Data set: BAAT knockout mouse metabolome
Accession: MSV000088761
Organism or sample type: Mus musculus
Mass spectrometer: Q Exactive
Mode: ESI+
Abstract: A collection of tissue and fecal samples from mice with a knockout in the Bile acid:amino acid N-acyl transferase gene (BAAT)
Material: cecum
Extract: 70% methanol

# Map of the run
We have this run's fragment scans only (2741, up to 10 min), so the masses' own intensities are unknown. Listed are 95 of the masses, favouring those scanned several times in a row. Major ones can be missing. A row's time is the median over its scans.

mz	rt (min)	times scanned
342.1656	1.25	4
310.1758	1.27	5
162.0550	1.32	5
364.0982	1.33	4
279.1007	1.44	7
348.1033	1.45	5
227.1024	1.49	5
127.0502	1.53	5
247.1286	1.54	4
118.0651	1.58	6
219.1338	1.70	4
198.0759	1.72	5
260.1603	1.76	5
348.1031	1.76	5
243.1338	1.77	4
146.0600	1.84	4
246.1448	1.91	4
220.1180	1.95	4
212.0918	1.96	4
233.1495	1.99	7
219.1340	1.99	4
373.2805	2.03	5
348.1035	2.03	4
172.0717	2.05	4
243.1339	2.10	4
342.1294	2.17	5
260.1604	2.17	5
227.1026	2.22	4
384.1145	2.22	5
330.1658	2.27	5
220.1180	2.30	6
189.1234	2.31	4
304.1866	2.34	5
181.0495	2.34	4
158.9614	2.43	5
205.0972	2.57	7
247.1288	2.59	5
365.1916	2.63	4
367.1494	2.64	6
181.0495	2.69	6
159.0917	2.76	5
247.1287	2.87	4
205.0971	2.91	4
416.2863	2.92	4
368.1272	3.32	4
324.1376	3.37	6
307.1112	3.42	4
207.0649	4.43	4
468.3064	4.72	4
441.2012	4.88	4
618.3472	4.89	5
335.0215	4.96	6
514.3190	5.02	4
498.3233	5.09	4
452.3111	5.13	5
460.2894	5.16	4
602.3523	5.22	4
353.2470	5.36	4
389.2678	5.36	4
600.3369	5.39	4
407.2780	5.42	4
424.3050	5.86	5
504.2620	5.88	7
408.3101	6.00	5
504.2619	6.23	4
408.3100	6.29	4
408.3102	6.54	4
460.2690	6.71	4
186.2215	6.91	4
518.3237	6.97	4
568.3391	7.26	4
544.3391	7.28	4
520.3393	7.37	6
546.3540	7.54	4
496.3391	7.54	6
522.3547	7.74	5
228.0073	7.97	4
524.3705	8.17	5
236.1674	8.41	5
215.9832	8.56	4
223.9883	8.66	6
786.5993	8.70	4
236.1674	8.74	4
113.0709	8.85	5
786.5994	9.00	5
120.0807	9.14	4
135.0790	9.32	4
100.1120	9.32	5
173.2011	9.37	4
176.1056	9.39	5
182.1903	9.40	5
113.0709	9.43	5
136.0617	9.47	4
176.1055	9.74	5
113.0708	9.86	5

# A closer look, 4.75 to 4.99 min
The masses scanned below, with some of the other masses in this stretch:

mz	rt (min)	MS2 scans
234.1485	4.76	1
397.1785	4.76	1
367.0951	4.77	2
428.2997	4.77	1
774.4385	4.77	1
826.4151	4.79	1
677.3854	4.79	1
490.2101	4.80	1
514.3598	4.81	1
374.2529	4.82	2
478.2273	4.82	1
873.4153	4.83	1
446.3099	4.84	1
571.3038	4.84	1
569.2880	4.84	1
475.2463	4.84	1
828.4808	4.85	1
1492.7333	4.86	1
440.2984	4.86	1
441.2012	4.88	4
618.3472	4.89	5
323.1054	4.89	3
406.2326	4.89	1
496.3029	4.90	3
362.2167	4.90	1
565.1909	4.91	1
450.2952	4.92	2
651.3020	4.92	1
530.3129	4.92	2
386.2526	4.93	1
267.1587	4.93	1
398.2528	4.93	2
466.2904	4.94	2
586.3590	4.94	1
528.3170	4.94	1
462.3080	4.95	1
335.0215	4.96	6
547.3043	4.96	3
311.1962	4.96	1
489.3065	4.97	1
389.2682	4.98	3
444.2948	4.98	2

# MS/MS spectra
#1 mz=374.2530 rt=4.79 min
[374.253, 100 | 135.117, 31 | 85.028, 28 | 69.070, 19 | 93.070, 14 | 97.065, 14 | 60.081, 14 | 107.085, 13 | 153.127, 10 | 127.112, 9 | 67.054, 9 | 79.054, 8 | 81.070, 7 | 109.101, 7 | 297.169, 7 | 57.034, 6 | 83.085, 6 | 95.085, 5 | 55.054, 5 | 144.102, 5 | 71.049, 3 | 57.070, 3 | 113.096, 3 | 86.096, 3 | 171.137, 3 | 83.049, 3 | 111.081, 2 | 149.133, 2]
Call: [M+H]+ of CAR 12:1;O2, C19H35NO6 (rule-based lipid annotation). The places of the oxygens and of any double bond are not determined.
Peak formulas, by exact mass:
55.054 C4H7+
57.034 C3H5O+
57.070 C4H9+
60.081 C3H10N+
67.054 C5H7+
69.070 C5H9+
71.049 C4H7O+
79.054 C6H7+
81.070 C6H9+
83.049 C5H7O+
83.085 C6H11+
85.028 C4H5O2+
86.096 C5H12N+
93.070 C7H9+
95.085 C7H11+
97.065 C6H9O+
107.085 C8H11+
109.101 C8H13+
111.081 C7H11O+
113.096 C7H13O+
127.112 C8H15O+
135.117 C10H15+
144.102 C7H14NO2+
149.133 C11H17+
153.127 C10H17O+
171.137 C10H19O2+
297.169 C16H25O5+
374.253 C19H36NO6+ (precursor)

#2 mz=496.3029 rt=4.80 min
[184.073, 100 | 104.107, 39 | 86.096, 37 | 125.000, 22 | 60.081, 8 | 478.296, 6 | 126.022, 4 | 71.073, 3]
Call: Lipid PC 15:0 (C23H46NO8P, [M+H]+); chains and positions are not fixed. Confidence 0.95.
Peak formulas, by exact mass:
60.081 C3H10N+
86.096 C5H12N+
104.107 C5H14NO+
125.000 C2H6O4P+
184.073 C5H15NO4P+

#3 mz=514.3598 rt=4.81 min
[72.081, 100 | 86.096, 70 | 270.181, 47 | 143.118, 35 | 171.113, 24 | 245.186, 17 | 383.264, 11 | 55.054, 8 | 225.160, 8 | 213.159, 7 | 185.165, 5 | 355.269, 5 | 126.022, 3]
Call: Ion C25H48N5O6+, likely [M+H]+ of C25H47N5O6; structure open. Confidence 1.00. Likely class: Carboxylic acids and derivatives.
Peak formulas, by exact mass:
55.054 C4H7+
72.081 C4H10N+
86.096 C5H12N+
143.118 C7H15N2O+
171.113 C8H15N2O2+
185.165 C10H21N2O+
213.159 C11H21N2O2+
225.160 C12H21N2O2+
245.186 C12H25N2O3+
270.181 C13H24N3O3+
355.269 C18H35N4O3+
383.264 C19H35N4O4+

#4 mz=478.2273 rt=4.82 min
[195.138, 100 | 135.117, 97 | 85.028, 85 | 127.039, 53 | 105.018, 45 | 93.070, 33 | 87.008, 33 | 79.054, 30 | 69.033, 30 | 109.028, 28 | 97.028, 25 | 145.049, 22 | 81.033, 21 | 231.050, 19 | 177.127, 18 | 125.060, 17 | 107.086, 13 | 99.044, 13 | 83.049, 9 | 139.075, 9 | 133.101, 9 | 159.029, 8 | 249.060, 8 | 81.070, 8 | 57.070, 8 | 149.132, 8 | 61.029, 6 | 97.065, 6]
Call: Ion C21H36NO11+, likely [M+NH4]+ of C21H32O11; structure open. Confidence 0.99.
Peak formulas, by exact mass:
57.070 C4H9+
61.029 C2H5O2+
69.033 C4H5O+
79.054 C6H7+
81.033 C5H5O+
81.070 C6H9+
83.049 C5H7O+
85.028 C4H5O2+
87.008 C3H3O3+
93.070 C7H9+
97.028 C5H5O2+
97.065 C6H9O+
99.044 C5H7O2+
105.018 C3H5O4+
107.086 C8H11+
109.028 C6H5O2+
125.060 C7H9O2+
127.039 C6H7O3+
133.101 C10H13+
135.117 C10H15+
139.075 C8H11O2+
145.049 C6H9O4+
149.132 C11H17+
159.029 C6H7O5+
177.127 C12H17O+
195.138 C12H19O2+
231.050 C9H11O7+
249.060 C9H13O8+
Possible structures for C21H32O11 [M+NH4]+ (probability):
CCC=CCC1C(CC(=O)O)CCC1OC1OC(COC(=O)CC(=O)O)C(O)C(O)C1O (in silico) 12%
something else 88%

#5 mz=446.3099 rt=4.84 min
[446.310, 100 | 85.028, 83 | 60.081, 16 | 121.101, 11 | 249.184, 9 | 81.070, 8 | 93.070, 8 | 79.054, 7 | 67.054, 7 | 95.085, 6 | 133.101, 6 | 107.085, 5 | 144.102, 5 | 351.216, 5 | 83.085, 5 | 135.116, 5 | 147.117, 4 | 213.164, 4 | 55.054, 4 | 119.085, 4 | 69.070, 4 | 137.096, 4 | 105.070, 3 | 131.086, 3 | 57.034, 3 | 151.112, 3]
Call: A weak lead: CAR 16:1;O3, C23H43NO7, [M+H]+. Confidence 0.87.
Peak formulas, by exact mass:
55.054 C4H7+
60.081 C3H10N+
67.054 C5H7+
69.070 C5H9+
79.054 C6H7+
81.070 C6H9+
83.085 C6H11+
85.028 C4H5O2+
93.070 C7H9+
95.085 C7H11+
107.085 C8H11+
119.085 C9H11+
121.101 C9H13+
133.101 C10H13+
135.116 C10H15+
137.096 C9H13O+
144.102 C7H14NO2+
147.117 C11H15+
213.164 C16H21+
351.216 C20H31O5+
446.310 C23H44NO7+ (precursor)

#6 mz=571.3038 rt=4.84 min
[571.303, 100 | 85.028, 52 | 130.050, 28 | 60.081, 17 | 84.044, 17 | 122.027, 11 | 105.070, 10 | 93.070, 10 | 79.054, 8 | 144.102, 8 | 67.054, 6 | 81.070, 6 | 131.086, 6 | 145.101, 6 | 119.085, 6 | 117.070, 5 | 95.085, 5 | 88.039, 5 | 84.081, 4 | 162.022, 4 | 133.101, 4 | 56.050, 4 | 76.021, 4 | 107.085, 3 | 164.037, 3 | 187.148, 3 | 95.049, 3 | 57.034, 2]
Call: Best ion formula, uncertain: C28H47N2O8S+. Another ion of the same compound would help confirm this. Confidence 0.52.
Peak formulas, by exact mass:
56.050 C3H6N+
57.034 C3H5O+
60.081 C3H10N+
67.054 C5H7+
76.021 C2H6NS+
79.054 C6H7+
81.070 C6H9+
84.044 C4H6NO+
84.081 C5H10N+
85.028 C4H5O2+
88.039 C3H6NO2+
93.070 C7H9+
95.049 C6H7O+
95.085 C7H11+
105.070 C8H9+
107.085 C8H11+
117.070 C9H9+
119.085 C9H11+
122.027 C3H8NO2S+
130.050 C5H8NO3+
131.086 C10H11+
133.101 C10H13+
144.102 C7H14NO2+
145.101 C11H13+
162.022 C5H8NO3S+
164.037 C5H10NO3S+
187.148 C14H19+
571.303 C28H47N2O8S+ (precursor)

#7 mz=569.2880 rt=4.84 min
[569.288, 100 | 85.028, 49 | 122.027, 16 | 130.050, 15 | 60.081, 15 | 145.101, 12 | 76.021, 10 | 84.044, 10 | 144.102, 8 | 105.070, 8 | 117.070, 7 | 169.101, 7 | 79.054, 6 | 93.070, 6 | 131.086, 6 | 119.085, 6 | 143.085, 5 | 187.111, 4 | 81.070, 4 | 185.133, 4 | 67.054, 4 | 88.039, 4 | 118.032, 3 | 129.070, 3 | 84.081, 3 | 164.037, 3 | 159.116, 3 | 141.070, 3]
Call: Best ion formula, uncertain: C26H46N2NaO8S+. Another ion of the same compound would help confirm this. Confidence 0.74.
Peak formulas, by exact mass:
60.081 C3H10N+
67.054 C5H7+
76.021 C2H6NS+
79.054 C6H7+
81.070 C6H9+
84.044 C4H6NO+
84.081 C5H10N+
85.028 C4H5O2+
88.039 C3H6NO2+
93.070 C7H9+
105.070 C8H9+
117.070 C9H9+
118.032 C4H8NOS+
119.085 C9H11+
122.027 C3H8NO2S+
129.070 C10H9+
130.050 C5H8NO3+
131.086 C10H11+
141.070 C11H9+
143.085 C11H11+
144.102 C7H14NO2+
145.101 C11H13+
159.116 C12H15+
169.101 C13H13+
185.133 C14H17+
187.111 C13H15O+
569.288 C26H46N2NaO8S+ (precursor)

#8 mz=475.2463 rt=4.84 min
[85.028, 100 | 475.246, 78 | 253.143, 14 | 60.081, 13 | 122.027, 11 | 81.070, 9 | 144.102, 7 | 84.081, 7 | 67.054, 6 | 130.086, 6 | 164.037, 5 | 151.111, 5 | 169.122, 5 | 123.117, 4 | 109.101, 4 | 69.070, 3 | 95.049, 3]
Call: Best ion formula, uncertain: C22H39N2O7S+. Confidence 0.79.
Peak formulas, by exact mass:
60.081 C3H10N+
67.054 C5H7+
81.070 C6H9+
84.081 C5H10N+
85.028 C4H5O2+
122.027 C3H8NO2S+
123.117 C9H15+
130.086 C6H12NO2+
144.102 C7H14NO2+
151.111 C10H15O+
164.037 C5H10NO3S+
169.122 C10H17O2+
253.143 C14H21O4+
475.246 C22H39N2O7S+ (precursor)

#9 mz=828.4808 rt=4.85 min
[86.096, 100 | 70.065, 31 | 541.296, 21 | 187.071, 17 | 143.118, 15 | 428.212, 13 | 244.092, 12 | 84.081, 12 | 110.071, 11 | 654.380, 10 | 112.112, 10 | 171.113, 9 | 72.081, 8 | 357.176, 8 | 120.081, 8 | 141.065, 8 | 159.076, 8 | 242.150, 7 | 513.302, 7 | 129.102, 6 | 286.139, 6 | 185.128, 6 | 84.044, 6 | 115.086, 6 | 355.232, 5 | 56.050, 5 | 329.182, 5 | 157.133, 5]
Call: Ion C37H66N9O12+, likely [M+H]+ of C37H65N9O12; structure open. Confidence 0.85.
Peak formulas, by exact mass:
56.050 C3H6N+
70.065 C4H8N+
72.081 C4H10N+
84.044 C4H6NO+
84.081 C5H10N+
86.096 C5H12N+
110.071 C5H8N3+
112.112 C7H14N+
115.086 C5H11N2O+
120.081 C8H10N+
129.102 C6H13N2O+
141.065 C6H9N2O2+
143.118 C7H15N2O+
157.133 C8H17N2O+
159.076 C6H11N2O3+
171.113 C8H15N2O2+
185.128 C9H17N2O2+
187.071 C7H11N2O4+
242.150 C11H20N3O3+
244.092 C9H14N3O5+
286.139 C12H20N3O5+
654.380 C30H52N7O9+

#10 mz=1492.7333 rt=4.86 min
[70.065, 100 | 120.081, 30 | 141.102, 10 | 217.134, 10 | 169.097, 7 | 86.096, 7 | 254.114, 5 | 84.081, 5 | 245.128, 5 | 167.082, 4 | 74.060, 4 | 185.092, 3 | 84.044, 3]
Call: Low-mass fragments fit 169.097 C8H13N2O2+, 141.102 C7H13N2O+, 120.081 C8H10N+, 86.096 C5H12N+, 70.065 C4H8N+.

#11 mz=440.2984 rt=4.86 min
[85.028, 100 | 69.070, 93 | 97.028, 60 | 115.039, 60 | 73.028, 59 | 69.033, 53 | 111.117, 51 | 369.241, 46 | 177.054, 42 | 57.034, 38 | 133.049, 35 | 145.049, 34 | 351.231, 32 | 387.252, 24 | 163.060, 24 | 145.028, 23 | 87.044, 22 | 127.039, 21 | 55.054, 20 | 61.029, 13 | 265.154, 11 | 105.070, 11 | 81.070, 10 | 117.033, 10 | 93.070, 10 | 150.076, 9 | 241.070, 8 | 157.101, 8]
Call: Ion C24H42NO6+, likely [M+NH4]+ of C24H38O6; structure open. This scan alone may not settle the call. Confidence 0.83.
Peak formulas, by exact mass:
55.054 C4H7+
57.034 C3H5O+
61.029 C2H5O2+
69.033 C4H5O+
69.070 C5H9+
73.028 C3H5O2+
81.070 C6H9+
85.028 C4H5O2+
87.044 C4H7O2+
93.070 C7H9+
97.028 C5H5O2+
105.070 C8H9+
111.117 C8H15+
115.039 C5H7O3+
117.033 C8H5O+
127.039 C6H7O3+
133.049 C5H9O4+
145.028 C9H5O2+
145.049 C6H9O4+
150.076 C5H12NO4+
157.101 C12H13+
163.060 C6H11O5+
177.054 C10H9O3+
241.070 C11H13O6+
351.231 C24H31O2+
369.241 C24H33O3+
387.252 C24H35O4+ (2 H2O + NH3 lost)

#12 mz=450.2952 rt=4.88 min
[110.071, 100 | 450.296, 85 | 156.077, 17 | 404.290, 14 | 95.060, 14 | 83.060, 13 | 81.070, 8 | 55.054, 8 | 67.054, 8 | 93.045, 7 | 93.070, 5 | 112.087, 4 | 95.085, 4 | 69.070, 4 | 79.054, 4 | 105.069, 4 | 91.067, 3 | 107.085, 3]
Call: Ion C24H40N3O5+, likely [M+H]+ of C24H39N3O5; structure open. Confidence 0.77. Likely class: Carboxylic acids and derivatives.
Peak formulas, by exact mass:
55.054 C4H7+
67.054 C5H7+
69.070 C5H9+
79.054 C6H7+
81.070 C6H9+
83.060 C4H7N2+
93.045 C5H5N2+
93.070 C7H9+
95.060 C5H7N2+
95.085 C7H11+
110.071 C5H8N3+
112.087 C5H10N3+
156.077 C6H10N3O2+
404.290 C23H38N3O3+ (CH2O2 lost)
450.296 C24H40N3O5+ (precursor)

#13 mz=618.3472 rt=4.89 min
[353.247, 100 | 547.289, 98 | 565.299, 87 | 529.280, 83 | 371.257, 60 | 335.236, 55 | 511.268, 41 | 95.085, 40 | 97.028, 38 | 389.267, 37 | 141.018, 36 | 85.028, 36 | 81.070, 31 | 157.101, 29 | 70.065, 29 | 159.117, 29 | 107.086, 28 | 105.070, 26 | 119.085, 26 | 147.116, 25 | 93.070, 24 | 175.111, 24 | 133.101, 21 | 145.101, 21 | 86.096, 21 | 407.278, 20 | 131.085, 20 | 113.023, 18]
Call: The ion is C30H52NO12+. Confidence 0.98. Likely class: Steroids and steroid derivatives.
Peak formulas, by exact mass:
81.070 C6H9+
85.028 C4H5O2+
93.070 C7H9+
95.085 C7H11+
97.028 C5H5O2+
105.070 C8H9+
107.086 C8H11+
113.023 C5H5O3+
119.085 C9H11+
131.085 C10H11+
133.101 C10H13+
141.018 C6H5O4+
145.101 C11H13+
147.116 C11H15+
157.101 C12H13+
159.117 C12H15+
175.111 C12H15O+
335.236 C24H31O+
389.267 C24H37O4+
407.278 C24H39O5+
529.280 C30H41O8+
547.289 C30H43O9+
565.299 C30H45O10+ (2 H2O + NH3 lost)

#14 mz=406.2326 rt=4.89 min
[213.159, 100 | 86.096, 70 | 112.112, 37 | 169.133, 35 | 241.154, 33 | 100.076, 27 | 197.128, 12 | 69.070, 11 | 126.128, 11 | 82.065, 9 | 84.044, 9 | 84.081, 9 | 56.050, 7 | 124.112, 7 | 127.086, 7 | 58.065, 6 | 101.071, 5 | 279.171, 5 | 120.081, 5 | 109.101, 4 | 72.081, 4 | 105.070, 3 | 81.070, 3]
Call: Ion C21H32N3O5+, likely [M+H]+ of C21H31N3O5; structure open. Confidence 0.97.
Peak formulas, by exact mass:
56.050 C3H6N+
58.065 C3H8N+
69.070 C5H9+
82.065 C5H8N+
84.044 C4H6NO+
84.081 C5H10N+
86.096 C5H12N+
100.076 C5H10NO+
101.071 C4H9N2O+
109.101 C8H13+
112.112 C7H14N+
120.081 C8H10N+
124.112 C8H14N+
126.128 C8H16N+
127.086 C6H11N2O+
169.133 C9H17N2O+
197.128 C10H17N2O2+
213.159 C11H21N2O2+
241.154 C12H21N2O3+
279.171 C15H23N2O3+

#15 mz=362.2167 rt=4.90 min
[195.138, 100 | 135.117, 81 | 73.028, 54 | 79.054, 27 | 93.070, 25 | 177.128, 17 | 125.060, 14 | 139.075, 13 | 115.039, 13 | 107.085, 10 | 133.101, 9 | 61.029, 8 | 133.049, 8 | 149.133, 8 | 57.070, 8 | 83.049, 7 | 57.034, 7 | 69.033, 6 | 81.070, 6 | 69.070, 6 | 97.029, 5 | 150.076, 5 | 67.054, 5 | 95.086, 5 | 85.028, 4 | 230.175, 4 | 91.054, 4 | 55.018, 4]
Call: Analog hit: 2-[2-[(Z)-pent-2-enyl]-3-[3,4,5-trihydroxy-6-(hydroxymethyl)oxan-2-yl]oxycyclopentyl]acetic acid | CCC=CCC1C(CC(=O)O)CCC1OC1OC(CO)C(O)C(O)C1O | [M+NH4]+ | delta -30.0106 | -CH2O. Formula C17H28O7, [M+NH4]+. Treat the relationship as a lead only.
Peak formulas, by exact mass:
55.018 C3H3O+
57.070 C4H9+
61.029 C2H5O2+
67.054 C5H7+
69.033 C4H5O+
69.070 C5H9+
79.054 C6H7+
81.070 C6H9+
83.049 C5H7O+
85.028 C4H5O2+
91.054 C7H7+
93.070 C7H9+
95.086 C7H11+
97.029 C5H5O2+
107.085 C8H11+
115.039 C5H7O3+
125.060 C7H9O2+
133.101 C10H13+
135.117 C10H15+
139.075 C8H11O2+
149.133 C11H17+
150.076 C5H12NO4+
177.128 C12H17O+
195.138 C12H19O2+

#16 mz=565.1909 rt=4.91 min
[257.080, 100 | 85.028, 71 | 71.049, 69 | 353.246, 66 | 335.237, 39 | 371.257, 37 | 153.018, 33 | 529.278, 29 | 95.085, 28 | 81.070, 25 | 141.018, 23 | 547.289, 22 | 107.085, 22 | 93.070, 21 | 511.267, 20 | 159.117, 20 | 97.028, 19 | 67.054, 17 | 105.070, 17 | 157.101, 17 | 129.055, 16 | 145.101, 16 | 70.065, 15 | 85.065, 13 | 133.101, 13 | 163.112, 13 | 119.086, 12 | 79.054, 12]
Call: Low-mass fragments fit 163.112 C11H15O+, 159.117 C12H15+, 157.101 C12H13+, 145.101 C11H13+, 133.101 C10H13+, 129.055 C6H9O3+, 119.086 C9H11+, 107.085 C8H11+, 105.070 C8H9+, 97.028 C5H5O2+, 95.085 C7H11+, 93.070 C7H9+, 85.065 C5H9O+, 85.028 C4H5O2+, 81.070 C6H9+, 79.054 C6H7+, 71.049 C4H7O+, 70.065 C4H8N+, 67.054 C5H7+.

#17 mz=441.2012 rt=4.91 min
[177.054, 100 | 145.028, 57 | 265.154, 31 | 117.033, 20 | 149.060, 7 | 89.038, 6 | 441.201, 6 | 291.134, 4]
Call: Formula C24H28N2O6, ion [M+H]+. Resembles Diferuloyl putrescine (COc1cc(C=CC(=O)NCCCCNC(=O)C=Cc2ccc(O)c(OC)c2)ccc1O) but not peak for peak; possibly an isomer. (Benzenoids / Phenols).
Peak formulas, by exact mass:
117.033 C8H5O+
145.028 C9H5O2+
149.060 C9H9O2+
177.054 C10H9O3+
265.154 C14H21N2O3+
291.134 C15H19N2O4+
441.201 C24H29N2O6+ (precursor)

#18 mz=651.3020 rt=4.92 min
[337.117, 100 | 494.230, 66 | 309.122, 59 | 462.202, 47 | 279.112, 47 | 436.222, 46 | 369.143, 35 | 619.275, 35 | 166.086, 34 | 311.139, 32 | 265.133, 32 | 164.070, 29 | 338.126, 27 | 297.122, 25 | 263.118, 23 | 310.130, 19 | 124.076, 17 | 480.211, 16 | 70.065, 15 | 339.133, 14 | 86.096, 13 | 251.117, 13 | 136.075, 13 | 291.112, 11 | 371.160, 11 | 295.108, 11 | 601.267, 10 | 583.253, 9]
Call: Ion C34H43N4O9+, likely [M+H]+ of C34H42N4O9; structure open. Confidence 0.78.
Peak formulas, by exact mass:
70.065 C4H8N+
86.096 C5H12N+
124.076 C7H10NO+
136.075 C8H10NO+
164.070 C9H10NO2+
166.086 C9H12NO2+
251.117 C16H15N2O+
263.118 C17H15N2O+
265.133 C17H17N2O+
279.112 C17H15N2O2+
291.112 C18H15N2O2+
295.108 C17H15N2O3+
297.122 C17H17N2O3+
309.122 C18H17N2O3+
310.130 C18H18N2O3+•
311.139 C18H19N2O3+
337.117 C19H17N2O4+
338.126 C19H18N2O4+•
339.133 C19H19N2O4+
369.143 C20H21N2O5+
371.160 C20H23N2O5+
436.222 C25H30N3O4+
462.202 C26H28N3O5+
480.211 C26H30N3O6+
583.253 C33H35N4O6+
601.267 C33H37N4O7+
619.275 C33H39N4O8+ (CH4O lost)

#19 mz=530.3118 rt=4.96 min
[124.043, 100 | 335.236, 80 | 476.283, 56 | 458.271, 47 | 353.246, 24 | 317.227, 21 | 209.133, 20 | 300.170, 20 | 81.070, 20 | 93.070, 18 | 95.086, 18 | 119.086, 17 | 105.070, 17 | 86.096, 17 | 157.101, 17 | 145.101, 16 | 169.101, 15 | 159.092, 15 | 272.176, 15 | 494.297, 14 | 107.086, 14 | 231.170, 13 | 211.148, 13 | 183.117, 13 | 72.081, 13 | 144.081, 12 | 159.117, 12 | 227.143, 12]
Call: Ion C27H48NO7S+, likely [M+H]+ of C27H47NO7S; structure open. Confidence 0.91.
Peak formulas, by exact mass:
72.081 C4H10N+
81.070 C6H9+
86.096 C5H12N+
93.070 C7H9+
95.086 C7H11+
105.070 C8H9+
107.086 C8H11+
119.086 C9H11+
124.043 C3H10NO2S+
144.081 C10H10N+
145.101 C11H13+
157.101 C12H13+
159.117 C12H15+
169.101 C13H13+
183.117 C14H15+
209.133 C16H17+
211.148 C16H19+
227.143 C16H19O+
272.176 C18H24O2+•
317.227 C24H29+
335.236 C24H31O+
353.246 C24H33O2+
458.271 C27H40NO3S+
476.283 C27H42NO4S+ (3 H2O lost)

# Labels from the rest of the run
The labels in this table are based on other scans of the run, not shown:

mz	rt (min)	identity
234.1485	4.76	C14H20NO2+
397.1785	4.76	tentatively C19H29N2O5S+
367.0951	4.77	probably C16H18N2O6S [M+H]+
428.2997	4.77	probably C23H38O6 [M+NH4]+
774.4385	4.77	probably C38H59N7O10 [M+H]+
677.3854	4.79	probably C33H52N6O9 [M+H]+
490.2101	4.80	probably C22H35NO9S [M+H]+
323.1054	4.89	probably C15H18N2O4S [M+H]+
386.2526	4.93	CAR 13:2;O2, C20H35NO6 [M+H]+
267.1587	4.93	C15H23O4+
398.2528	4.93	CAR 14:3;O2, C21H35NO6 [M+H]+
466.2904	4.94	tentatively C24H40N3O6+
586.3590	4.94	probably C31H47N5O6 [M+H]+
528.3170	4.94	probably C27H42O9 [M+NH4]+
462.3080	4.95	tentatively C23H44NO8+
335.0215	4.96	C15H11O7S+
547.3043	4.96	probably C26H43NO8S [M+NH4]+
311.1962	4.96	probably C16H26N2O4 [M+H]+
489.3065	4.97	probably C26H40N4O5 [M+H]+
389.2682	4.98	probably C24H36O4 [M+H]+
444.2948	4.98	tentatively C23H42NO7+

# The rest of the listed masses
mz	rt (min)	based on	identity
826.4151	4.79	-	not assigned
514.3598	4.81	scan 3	probably C25H47N5O6 [M+H]+
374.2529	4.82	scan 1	CAR 12:1;O2, C19H35NO6 [M+H]+
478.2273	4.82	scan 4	probably C21H32O11 [M+NH4]+
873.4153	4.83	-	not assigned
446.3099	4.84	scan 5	tentatively CAR 16:1;O3, C23H43NO7 [M+H]+
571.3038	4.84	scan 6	tentatively C28H47N2O8S+
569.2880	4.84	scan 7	tentatively C26H46N2NaO8S+
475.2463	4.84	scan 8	tentatively C22H39N2O7S+
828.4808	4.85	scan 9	probably C37H65N9O12 [M+H]+
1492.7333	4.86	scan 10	not assigned
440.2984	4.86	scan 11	probably C24H38O6 [M+NH4]+
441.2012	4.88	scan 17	tentatively Diferuloyl putrescine or an isomer, C24H28N2O6 [M+H]+
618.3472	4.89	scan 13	C30H52NO12+
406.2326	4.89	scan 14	probably C21H31N3O5 [M+H]+
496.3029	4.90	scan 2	PC 15:0, C23H46NO8P [M+H]+
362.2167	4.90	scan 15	probably C17H28O7 [M+NH4]+
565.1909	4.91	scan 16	not assigned
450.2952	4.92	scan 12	probably C24H39N3O5 [M+H]+
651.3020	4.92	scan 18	probably C34H42N4O9 [M+H]+
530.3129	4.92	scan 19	probably C27H47NO7S [M+H]+